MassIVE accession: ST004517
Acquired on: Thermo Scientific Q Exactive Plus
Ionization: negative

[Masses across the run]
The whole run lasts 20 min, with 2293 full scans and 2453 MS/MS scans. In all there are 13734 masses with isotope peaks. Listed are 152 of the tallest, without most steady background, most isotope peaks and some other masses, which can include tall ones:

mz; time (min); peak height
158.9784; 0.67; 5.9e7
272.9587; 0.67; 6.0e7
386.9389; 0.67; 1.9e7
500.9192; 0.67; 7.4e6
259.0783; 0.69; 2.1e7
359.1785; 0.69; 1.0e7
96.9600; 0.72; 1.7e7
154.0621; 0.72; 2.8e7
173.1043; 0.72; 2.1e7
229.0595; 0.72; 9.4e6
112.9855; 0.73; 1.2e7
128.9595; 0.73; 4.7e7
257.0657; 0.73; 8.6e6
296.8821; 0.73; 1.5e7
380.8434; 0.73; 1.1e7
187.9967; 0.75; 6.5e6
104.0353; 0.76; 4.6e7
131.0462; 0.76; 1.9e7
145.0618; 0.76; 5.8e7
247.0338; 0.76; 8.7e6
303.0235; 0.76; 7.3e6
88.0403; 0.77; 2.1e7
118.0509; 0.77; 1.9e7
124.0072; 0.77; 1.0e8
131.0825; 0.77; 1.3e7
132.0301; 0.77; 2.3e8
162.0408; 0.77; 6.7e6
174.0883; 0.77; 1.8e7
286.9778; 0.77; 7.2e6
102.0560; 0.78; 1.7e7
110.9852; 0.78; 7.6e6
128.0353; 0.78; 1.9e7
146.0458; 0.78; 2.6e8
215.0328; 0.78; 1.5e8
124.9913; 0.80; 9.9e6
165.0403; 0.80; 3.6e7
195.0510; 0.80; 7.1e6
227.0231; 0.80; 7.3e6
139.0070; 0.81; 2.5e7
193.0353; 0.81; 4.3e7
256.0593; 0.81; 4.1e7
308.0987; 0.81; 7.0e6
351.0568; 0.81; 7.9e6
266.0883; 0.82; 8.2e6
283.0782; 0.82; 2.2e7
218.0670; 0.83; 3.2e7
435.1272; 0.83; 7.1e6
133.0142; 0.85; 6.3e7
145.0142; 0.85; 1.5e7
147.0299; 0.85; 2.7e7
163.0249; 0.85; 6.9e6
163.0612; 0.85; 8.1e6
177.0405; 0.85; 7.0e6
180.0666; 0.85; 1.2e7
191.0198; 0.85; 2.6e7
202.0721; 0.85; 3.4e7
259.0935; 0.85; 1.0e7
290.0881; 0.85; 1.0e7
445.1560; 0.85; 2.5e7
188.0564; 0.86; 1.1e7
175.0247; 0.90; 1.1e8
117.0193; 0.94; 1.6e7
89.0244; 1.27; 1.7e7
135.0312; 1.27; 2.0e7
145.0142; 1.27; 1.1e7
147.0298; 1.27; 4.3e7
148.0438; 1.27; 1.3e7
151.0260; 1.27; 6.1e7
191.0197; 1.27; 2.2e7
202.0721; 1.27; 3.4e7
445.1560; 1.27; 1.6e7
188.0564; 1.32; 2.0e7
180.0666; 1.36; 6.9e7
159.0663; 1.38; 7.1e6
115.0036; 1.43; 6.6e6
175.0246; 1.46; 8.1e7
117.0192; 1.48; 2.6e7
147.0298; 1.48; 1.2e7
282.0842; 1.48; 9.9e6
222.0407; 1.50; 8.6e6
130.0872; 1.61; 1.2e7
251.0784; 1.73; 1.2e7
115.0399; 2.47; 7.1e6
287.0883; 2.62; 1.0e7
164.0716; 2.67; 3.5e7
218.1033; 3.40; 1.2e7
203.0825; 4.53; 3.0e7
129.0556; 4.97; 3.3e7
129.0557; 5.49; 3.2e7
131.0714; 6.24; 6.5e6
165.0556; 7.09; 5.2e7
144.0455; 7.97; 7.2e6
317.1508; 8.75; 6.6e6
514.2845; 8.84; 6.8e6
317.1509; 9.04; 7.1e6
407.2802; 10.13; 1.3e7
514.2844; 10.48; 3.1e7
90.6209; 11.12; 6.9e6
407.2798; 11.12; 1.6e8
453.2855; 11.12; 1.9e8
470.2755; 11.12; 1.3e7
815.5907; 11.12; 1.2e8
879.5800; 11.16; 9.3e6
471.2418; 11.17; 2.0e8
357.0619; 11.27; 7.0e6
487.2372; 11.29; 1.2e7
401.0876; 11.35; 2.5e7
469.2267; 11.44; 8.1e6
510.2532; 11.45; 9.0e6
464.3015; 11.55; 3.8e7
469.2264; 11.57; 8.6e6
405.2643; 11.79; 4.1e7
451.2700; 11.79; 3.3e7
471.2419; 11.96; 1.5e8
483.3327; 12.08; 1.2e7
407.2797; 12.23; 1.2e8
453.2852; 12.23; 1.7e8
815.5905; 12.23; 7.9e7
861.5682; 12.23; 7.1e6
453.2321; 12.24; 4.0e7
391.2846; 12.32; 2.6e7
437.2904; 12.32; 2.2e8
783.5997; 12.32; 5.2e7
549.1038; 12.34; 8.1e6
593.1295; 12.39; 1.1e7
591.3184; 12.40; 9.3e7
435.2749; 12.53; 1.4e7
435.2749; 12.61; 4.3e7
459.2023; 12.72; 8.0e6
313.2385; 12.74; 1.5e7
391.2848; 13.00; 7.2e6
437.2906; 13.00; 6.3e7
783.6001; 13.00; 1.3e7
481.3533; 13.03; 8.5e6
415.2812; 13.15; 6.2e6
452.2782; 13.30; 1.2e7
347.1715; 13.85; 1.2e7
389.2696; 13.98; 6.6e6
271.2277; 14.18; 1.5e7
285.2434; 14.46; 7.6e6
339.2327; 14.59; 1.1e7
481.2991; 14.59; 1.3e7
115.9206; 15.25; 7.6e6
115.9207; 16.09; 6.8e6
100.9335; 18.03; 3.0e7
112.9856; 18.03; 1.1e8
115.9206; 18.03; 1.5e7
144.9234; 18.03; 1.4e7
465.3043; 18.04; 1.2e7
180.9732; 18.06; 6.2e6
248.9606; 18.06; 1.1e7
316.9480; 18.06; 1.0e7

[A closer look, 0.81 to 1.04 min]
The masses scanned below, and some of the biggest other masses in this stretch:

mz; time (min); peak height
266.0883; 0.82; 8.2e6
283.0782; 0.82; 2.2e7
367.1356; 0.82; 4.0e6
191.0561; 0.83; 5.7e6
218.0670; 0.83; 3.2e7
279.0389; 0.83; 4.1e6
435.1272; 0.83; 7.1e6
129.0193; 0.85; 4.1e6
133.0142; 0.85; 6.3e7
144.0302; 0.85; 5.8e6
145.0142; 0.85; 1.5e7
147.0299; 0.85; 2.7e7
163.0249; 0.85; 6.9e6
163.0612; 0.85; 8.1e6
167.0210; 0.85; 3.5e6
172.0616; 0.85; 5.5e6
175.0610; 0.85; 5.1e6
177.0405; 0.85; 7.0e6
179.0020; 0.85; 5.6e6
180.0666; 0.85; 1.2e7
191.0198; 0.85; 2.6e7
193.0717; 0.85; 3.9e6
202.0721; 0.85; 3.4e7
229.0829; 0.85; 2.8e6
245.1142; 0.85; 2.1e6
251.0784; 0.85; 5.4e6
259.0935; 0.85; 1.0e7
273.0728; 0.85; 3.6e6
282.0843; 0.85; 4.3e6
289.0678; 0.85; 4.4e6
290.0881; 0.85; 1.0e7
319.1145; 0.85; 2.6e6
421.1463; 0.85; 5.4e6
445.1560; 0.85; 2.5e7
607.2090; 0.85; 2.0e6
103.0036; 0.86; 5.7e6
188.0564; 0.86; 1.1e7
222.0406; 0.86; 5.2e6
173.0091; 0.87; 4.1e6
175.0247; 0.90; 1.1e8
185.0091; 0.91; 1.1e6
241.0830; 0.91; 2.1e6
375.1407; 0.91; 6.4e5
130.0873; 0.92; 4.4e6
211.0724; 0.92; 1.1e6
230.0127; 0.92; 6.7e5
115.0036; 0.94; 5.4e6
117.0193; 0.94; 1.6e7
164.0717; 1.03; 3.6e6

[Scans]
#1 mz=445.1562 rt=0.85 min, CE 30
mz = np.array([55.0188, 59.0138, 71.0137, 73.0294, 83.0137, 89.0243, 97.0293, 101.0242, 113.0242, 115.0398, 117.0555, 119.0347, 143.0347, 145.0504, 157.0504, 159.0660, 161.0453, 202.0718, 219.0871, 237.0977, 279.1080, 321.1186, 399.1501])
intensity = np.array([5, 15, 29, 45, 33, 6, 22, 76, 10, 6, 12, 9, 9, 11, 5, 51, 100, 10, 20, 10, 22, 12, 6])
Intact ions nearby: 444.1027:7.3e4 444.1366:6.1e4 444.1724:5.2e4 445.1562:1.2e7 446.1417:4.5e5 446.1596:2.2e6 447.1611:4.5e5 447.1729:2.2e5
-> Fragments: 161.0453 C6H9O5-, 101.0242 C4H5O3-. Ion formula C16H29O14-; adduct and structure open. Likely class: Organooxygen compounds.

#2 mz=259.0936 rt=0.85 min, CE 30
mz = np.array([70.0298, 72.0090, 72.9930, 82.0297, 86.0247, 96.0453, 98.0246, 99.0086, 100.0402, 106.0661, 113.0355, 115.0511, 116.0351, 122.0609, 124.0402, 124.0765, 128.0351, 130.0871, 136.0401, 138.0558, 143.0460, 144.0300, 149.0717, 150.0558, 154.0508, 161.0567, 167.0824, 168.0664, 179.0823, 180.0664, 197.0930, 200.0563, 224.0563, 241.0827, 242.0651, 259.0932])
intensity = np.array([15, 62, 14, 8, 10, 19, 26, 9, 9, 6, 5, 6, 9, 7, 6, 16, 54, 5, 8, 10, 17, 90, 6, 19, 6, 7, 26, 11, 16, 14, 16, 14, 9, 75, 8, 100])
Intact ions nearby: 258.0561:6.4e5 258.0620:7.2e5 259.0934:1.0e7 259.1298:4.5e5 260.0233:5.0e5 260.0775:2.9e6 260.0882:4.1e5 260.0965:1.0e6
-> Ion formula C10H15N2O6-; adduct and structure open.

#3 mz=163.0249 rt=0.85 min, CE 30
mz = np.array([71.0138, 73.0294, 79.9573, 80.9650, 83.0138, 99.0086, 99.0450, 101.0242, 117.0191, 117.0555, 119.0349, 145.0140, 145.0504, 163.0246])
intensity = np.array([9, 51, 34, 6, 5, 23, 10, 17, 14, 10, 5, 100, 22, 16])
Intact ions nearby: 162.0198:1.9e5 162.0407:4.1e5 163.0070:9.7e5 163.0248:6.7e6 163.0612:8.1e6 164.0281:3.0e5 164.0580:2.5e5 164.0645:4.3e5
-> Ion formula C5H7O6-; adduct and structure open.

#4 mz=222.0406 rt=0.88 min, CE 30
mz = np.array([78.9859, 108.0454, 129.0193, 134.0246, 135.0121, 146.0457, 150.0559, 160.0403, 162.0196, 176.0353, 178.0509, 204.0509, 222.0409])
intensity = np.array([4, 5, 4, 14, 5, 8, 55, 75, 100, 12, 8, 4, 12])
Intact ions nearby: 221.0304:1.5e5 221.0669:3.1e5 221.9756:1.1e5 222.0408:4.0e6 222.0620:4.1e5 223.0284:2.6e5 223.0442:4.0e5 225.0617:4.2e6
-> Ion formula C10H8NO5-; adduct and structure open.

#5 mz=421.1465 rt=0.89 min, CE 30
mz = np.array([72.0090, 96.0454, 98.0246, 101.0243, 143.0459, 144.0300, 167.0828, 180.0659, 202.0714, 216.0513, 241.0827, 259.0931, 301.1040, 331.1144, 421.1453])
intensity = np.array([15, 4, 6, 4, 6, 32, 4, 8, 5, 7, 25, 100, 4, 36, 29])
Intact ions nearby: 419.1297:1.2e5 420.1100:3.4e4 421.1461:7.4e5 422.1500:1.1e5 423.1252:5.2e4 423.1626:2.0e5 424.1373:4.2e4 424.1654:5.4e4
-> Ion formula C16H25N2O11-; adduct and structure open.

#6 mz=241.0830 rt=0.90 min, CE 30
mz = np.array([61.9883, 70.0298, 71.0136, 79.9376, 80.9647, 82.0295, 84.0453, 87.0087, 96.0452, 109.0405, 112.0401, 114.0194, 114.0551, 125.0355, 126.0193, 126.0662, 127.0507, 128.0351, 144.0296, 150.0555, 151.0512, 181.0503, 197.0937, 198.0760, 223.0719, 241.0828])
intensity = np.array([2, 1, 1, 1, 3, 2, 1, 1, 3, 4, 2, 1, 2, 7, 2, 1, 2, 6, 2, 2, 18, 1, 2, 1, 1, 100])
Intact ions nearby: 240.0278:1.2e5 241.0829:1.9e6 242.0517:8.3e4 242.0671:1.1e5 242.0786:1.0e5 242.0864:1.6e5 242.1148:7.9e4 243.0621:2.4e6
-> Ion formula C10H13N2O5-; adduct and structure open.

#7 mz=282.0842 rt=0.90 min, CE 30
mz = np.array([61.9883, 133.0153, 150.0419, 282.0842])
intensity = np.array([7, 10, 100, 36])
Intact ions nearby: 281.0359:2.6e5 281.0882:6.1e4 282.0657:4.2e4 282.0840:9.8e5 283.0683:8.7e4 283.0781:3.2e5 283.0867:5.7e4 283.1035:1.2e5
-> Ion formula C10H12N5O5-; adduct and structure open.

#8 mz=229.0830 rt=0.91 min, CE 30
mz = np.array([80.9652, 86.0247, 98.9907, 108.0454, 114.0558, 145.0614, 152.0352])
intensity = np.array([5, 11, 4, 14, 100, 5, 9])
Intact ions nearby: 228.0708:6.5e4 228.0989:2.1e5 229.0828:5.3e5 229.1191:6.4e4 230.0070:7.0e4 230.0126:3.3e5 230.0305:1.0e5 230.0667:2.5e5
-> Ion C9H13N2O5-, likely [M-H]- of C9H14N2O5; structure open. Likely class: Carboxylic acids and derivatives.
Possible structures for C9H14N2O5 [M-H]- (probability):
- Aspartyl-proline, NC(CC(=O)O)C(=O)N1CCCC1C(=O)O (48%)
- not listed (52%)

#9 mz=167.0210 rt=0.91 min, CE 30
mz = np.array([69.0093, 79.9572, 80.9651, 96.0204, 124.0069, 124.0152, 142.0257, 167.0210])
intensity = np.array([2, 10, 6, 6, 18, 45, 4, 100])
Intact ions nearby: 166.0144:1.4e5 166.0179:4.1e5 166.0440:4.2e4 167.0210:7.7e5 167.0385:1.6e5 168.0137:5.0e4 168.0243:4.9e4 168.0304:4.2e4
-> Ion C5H3N4O3-, likely [M-H]- of C5H4N4O3; structure open.
Possible structures for C5H4N4O3 [M-H]- (probability):
- Uric acid, O=c1[nH]c(=O)c2[nH]c(O)nc2[nH]1 (25%)
- 7-oxido-3,7-dihydropurin-7-ium-2,6-dione, O=c1[nH]c2c(c(=O)[nH]1)[NH+]([O-])C=N2 (5%)
- not listed (70%)

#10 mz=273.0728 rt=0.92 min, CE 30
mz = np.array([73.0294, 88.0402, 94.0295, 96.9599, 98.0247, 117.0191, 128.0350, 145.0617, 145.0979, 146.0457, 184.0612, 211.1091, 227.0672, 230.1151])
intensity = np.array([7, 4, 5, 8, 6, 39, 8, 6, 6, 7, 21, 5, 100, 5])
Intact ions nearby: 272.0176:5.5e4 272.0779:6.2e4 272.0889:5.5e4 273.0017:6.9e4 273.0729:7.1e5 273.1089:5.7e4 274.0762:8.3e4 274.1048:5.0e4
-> Fragment formulas: 227.0672 C9H11N2O5-, 117.0191 C4H5O4-. Ion formula C10H13N2O7-; adduct and structure open.

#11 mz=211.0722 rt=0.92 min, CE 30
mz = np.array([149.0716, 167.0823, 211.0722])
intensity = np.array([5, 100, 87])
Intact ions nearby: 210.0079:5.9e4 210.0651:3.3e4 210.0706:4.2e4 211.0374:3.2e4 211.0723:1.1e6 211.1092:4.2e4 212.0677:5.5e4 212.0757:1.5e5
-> Assigned ions: 167.0823 C8H11N2O2-, 149.0716 C8H9N2O-. Ion C9H11N2O4-, likely [M-H]- of C9H12N2O4; structure open.

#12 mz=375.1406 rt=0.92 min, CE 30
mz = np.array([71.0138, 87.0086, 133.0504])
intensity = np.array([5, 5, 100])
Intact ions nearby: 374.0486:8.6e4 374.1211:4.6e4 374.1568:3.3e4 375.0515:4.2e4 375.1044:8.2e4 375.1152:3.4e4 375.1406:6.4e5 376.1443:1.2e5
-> Tentative composition C15H23N2O9-. This ion alone may not settle the call.

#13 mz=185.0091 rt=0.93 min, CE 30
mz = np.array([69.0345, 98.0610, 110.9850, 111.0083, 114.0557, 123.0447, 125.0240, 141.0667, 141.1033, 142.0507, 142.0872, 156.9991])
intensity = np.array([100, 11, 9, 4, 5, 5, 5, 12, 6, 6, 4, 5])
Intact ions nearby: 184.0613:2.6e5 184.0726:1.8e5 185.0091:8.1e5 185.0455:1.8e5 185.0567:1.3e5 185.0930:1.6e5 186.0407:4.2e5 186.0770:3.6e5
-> Fragments: 111.0083 C5H3O3-, 69.0345 C4H5O-. Ion formula C7H5O6-; adduct and structure open.

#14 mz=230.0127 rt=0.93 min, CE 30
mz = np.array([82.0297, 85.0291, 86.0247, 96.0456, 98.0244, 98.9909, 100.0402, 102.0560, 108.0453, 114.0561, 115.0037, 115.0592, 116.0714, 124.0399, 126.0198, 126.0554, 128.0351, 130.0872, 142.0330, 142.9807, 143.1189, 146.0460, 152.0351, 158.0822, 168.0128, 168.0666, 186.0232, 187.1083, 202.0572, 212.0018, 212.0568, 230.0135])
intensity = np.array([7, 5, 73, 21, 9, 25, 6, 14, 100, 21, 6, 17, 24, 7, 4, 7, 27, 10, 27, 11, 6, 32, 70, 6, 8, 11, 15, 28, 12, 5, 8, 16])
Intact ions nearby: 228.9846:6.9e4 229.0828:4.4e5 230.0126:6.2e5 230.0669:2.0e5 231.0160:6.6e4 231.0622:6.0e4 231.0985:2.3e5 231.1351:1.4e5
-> Ion C8H8NO5S-, likely [M-H]- of C8H9NO5S; structure open. Likely class: Carboxylic acids and derivatives.

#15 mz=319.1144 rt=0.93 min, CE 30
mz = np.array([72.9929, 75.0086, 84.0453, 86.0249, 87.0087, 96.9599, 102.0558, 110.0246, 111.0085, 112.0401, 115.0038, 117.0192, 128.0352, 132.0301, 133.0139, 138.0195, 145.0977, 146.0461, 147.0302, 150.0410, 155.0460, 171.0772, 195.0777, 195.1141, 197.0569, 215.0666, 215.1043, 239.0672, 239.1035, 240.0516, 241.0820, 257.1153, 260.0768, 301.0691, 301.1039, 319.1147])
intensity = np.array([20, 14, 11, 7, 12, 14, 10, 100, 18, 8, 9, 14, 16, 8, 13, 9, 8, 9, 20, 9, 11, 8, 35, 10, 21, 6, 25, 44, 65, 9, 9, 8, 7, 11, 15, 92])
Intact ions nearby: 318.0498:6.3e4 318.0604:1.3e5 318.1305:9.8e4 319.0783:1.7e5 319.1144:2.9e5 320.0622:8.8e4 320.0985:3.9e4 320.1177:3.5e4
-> Tentative composition C12H19N2O8-.

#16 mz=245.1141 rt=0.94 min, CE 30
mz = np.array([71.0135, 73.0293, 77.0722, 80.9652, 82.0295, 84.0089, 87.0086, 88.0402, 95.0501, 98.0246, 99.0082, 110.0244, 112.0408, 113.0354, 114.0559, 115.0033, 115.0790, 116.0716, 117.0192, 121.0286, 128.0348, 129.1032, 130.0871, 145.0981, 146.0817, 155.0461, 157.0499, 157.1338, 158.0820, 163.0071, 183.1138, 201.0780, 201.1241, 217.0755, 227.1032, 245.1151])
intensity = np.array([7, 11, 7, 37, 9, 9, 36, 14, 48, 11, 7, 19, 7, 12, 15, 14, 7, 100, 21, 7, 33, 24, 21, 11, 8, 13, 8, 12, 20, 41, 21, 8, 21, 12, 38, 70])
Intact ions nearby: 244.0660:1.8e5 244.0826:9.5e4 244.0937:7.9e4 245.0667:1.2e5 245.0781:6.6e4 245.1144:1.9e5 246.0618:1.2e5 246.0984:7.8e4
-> Fragment formulas: 227.1032 C10H15N2O4-, 116.0716 C5H10NO2-, 95.0501 C6H7O-, 87.0086 C3H3O3-. Tentative composition C10H17N2O5-. Likely class: Carboxylic acids and derivatives. The spectrum may be mixed.
Possible structures for C10H18N2O5 [M-H]- (probability):
- gamma-glutamylvaline, CC(C)C(NC(=O)CCC(N)C(=O)O)C(=O)O (20%)
- 2-amino-5-[[(1S)-1-carboxybutyl]amino]-5-oxopentanoic acid, CCCC(NC(=O)CCC(N)C(=O)O)C(=O)O (6%)
- H-glu-val-oh, CC(C)C(NC(=O)C(N)CCC(=O)O)C(=O)O (4%)
- not listed (70%)

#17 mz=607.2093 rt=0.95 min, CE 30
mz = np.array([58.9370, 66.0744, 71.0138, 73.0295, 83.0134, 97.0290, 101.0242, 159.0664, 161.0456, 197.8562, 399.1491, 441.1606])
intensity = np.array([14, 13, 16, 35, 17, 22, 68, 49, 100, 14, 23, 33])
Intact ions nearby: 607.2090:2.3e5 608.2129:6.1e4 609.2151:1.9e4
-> Ion formula C22H39O19-; adduct and structure open. Likely class: Organooxygen compounds.

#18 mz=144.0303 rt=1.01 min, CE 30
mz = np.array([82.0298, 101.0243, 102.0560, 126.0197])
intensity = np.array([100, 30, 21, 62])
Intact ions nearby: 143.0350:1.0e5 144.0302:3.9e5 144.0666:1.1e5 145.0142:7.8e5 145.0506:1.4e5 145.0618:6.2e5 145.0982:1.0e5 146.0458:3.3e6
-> Comes out with scan 2, which has this ion among its fragments, so it may be a piece formed before the scan. From this scan alone: Peaks explained: 126.0197 C5H4NO3-, 101.0243 C4H5O3-, 82.0298 C4H4NO-. Ion C5H6NO4-, likely [M-H]- of C5H7NO4; structure open.
Possible structures for C5H7NO4 [M-H]- (probability):
- alpha-Ketoglutaramate, NC(=O)CCC(=O)C(=O)O (12%)
- 4-hydroxy-5-oxopyrrolidine-2-carboxylic acid, O=C1NC(C(=O)O)CC1O (10%)
- not listed (78%)

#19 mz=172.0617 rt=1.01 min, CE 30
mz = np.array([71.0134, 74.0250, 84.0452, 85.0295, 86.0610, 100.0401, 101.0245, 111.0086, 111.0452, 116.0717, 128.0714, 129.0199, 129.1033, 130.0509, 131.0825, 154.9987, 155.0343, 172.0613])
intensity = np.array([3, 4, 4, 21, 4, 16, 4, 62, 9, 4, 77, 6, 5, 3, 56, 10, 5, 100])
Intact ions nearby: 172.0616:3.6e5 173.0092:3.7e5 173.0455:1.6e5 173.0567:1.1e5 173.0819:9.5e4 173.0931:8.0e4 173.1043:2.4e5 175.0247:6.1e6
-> Ion C7H10NO4-, likely [M-H]- of C7H11NO4; structure open.

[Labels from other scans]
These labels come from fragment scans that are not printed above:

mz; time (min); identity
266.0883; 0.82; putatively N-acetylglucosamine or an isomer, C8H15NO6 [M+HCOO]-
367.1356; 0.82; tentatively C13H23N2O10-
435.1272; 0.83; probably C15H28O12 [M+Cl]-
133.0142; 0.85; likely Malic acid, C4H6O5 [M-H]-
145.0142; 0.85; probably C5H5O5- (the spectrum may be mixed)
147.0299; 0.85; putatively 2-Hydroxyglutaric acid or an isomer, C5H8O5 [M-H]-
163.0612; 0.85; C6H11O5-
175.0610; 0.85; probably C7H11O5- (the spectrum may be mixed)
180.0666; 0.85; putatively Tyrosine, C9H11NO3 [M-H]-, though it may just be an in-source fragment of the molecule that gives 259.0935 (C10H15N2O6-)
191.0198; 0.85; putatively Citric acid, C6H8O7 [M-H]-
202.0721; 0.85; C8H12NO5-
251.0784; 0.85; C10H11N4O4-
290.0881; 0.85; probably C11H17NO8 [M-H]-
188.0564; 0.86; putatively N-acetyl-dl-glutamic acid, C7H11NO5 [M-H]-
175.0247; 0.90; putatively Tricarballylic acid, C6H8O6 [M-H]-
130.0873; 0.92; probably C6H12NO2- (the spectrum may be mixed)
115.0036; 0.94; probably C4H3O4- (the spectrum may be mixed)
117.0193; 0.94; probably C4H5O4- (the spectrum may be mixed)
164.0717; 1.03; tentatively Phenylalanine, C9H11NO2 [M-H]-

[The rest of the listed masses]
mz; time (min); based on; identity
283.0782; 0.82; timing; probably [M+NO3]- of the molecule that gives 266.0883 (putatively N-acetylglucosamine or an isomer)
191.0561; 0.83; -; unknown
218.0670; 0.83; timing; probably [M+HCOO]- of the molecule that gives 172.0616 (C7H11NO4)
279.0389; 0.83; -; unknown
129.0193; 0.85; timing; probably [M-H-H2O]- of the molecule that gives 147.0299 (putatively 2-Hydroxyglutaric acid or an isomer)
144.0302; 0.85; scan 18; probably C5H7NO4 [M-H]-
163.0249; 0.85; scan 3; C5H7O6-
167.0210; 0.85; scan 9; probably C5H4N4O3 [M-H]-
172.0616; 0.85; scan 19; probably C7H11NO4 [M-H]-
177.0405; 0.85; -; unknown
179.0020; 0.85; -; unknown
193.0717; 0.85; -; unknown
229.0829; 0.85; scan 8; probably C9H14N2O5 [M-H]-
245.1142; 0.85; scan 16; tentatively C10H17N2O5- (the spectrum may be mixed)
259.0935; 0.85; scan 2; C10H15N2O6-
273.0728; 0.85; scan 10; C10H13N2O7-
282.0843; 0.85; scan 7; C10H12N5O5-
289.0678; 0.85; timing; probably [2M-H]- of the molecule that gives 144.0302 (C5H7NO4)
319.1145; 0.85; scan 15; tentatively C12H19N2O8-
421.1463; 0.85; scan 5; C16H25N2O11-
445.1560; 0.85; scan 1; C16H29O14-
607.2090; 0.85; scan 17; C22H39O19-
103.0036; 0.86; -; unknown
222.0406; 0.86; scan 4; C10H8NO5-
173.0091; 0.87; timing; probably [M-H-H2O]- of the molecule that gives 191.0198 (putatively Citric acid)
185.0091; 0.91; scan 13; C7H5O6-
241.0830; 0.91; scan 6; C10H13N2O5-
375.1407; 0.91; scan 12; tentatively C15H23N2O9-
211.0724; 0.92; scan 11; probably C9H12N2O4 [M-H]-
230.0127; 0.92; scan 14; probably C8H9NO5S [M-H]-

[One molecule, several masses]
- At 0.82 min, 2 masses probably come from one molecule, putatively N-acetylglucosamine or an isomer (C8H15NO6): 266.0883 [M+HCOO]- and 283.0782 [M+NO3]-.
- At 0.85 min, 2 masses probably come from one molecule, putatively 2-Hydroxyglutaric acid or an isomer (C5H8O5): 147.0299 [M-H]- and 129.0193 [M-H-H2O]-.
- At 0.85 min, 2 masses probably come from one molecule, putatively Citric acid (C6H8O7): 191.0198 [M-H]- and 173.0091 [M-H-H2O]-.
- At 0.85 min, 2 masses probably come from one molecule, C5H7NO4: 144.0302 [M-H]- and 289.0678 [2M-H]-.
- At 0.85 min, 2 masses probably come from one molecule, C7H11NO4: 172.0616 [M-H]- and 218.0670 [M+HCOO]-.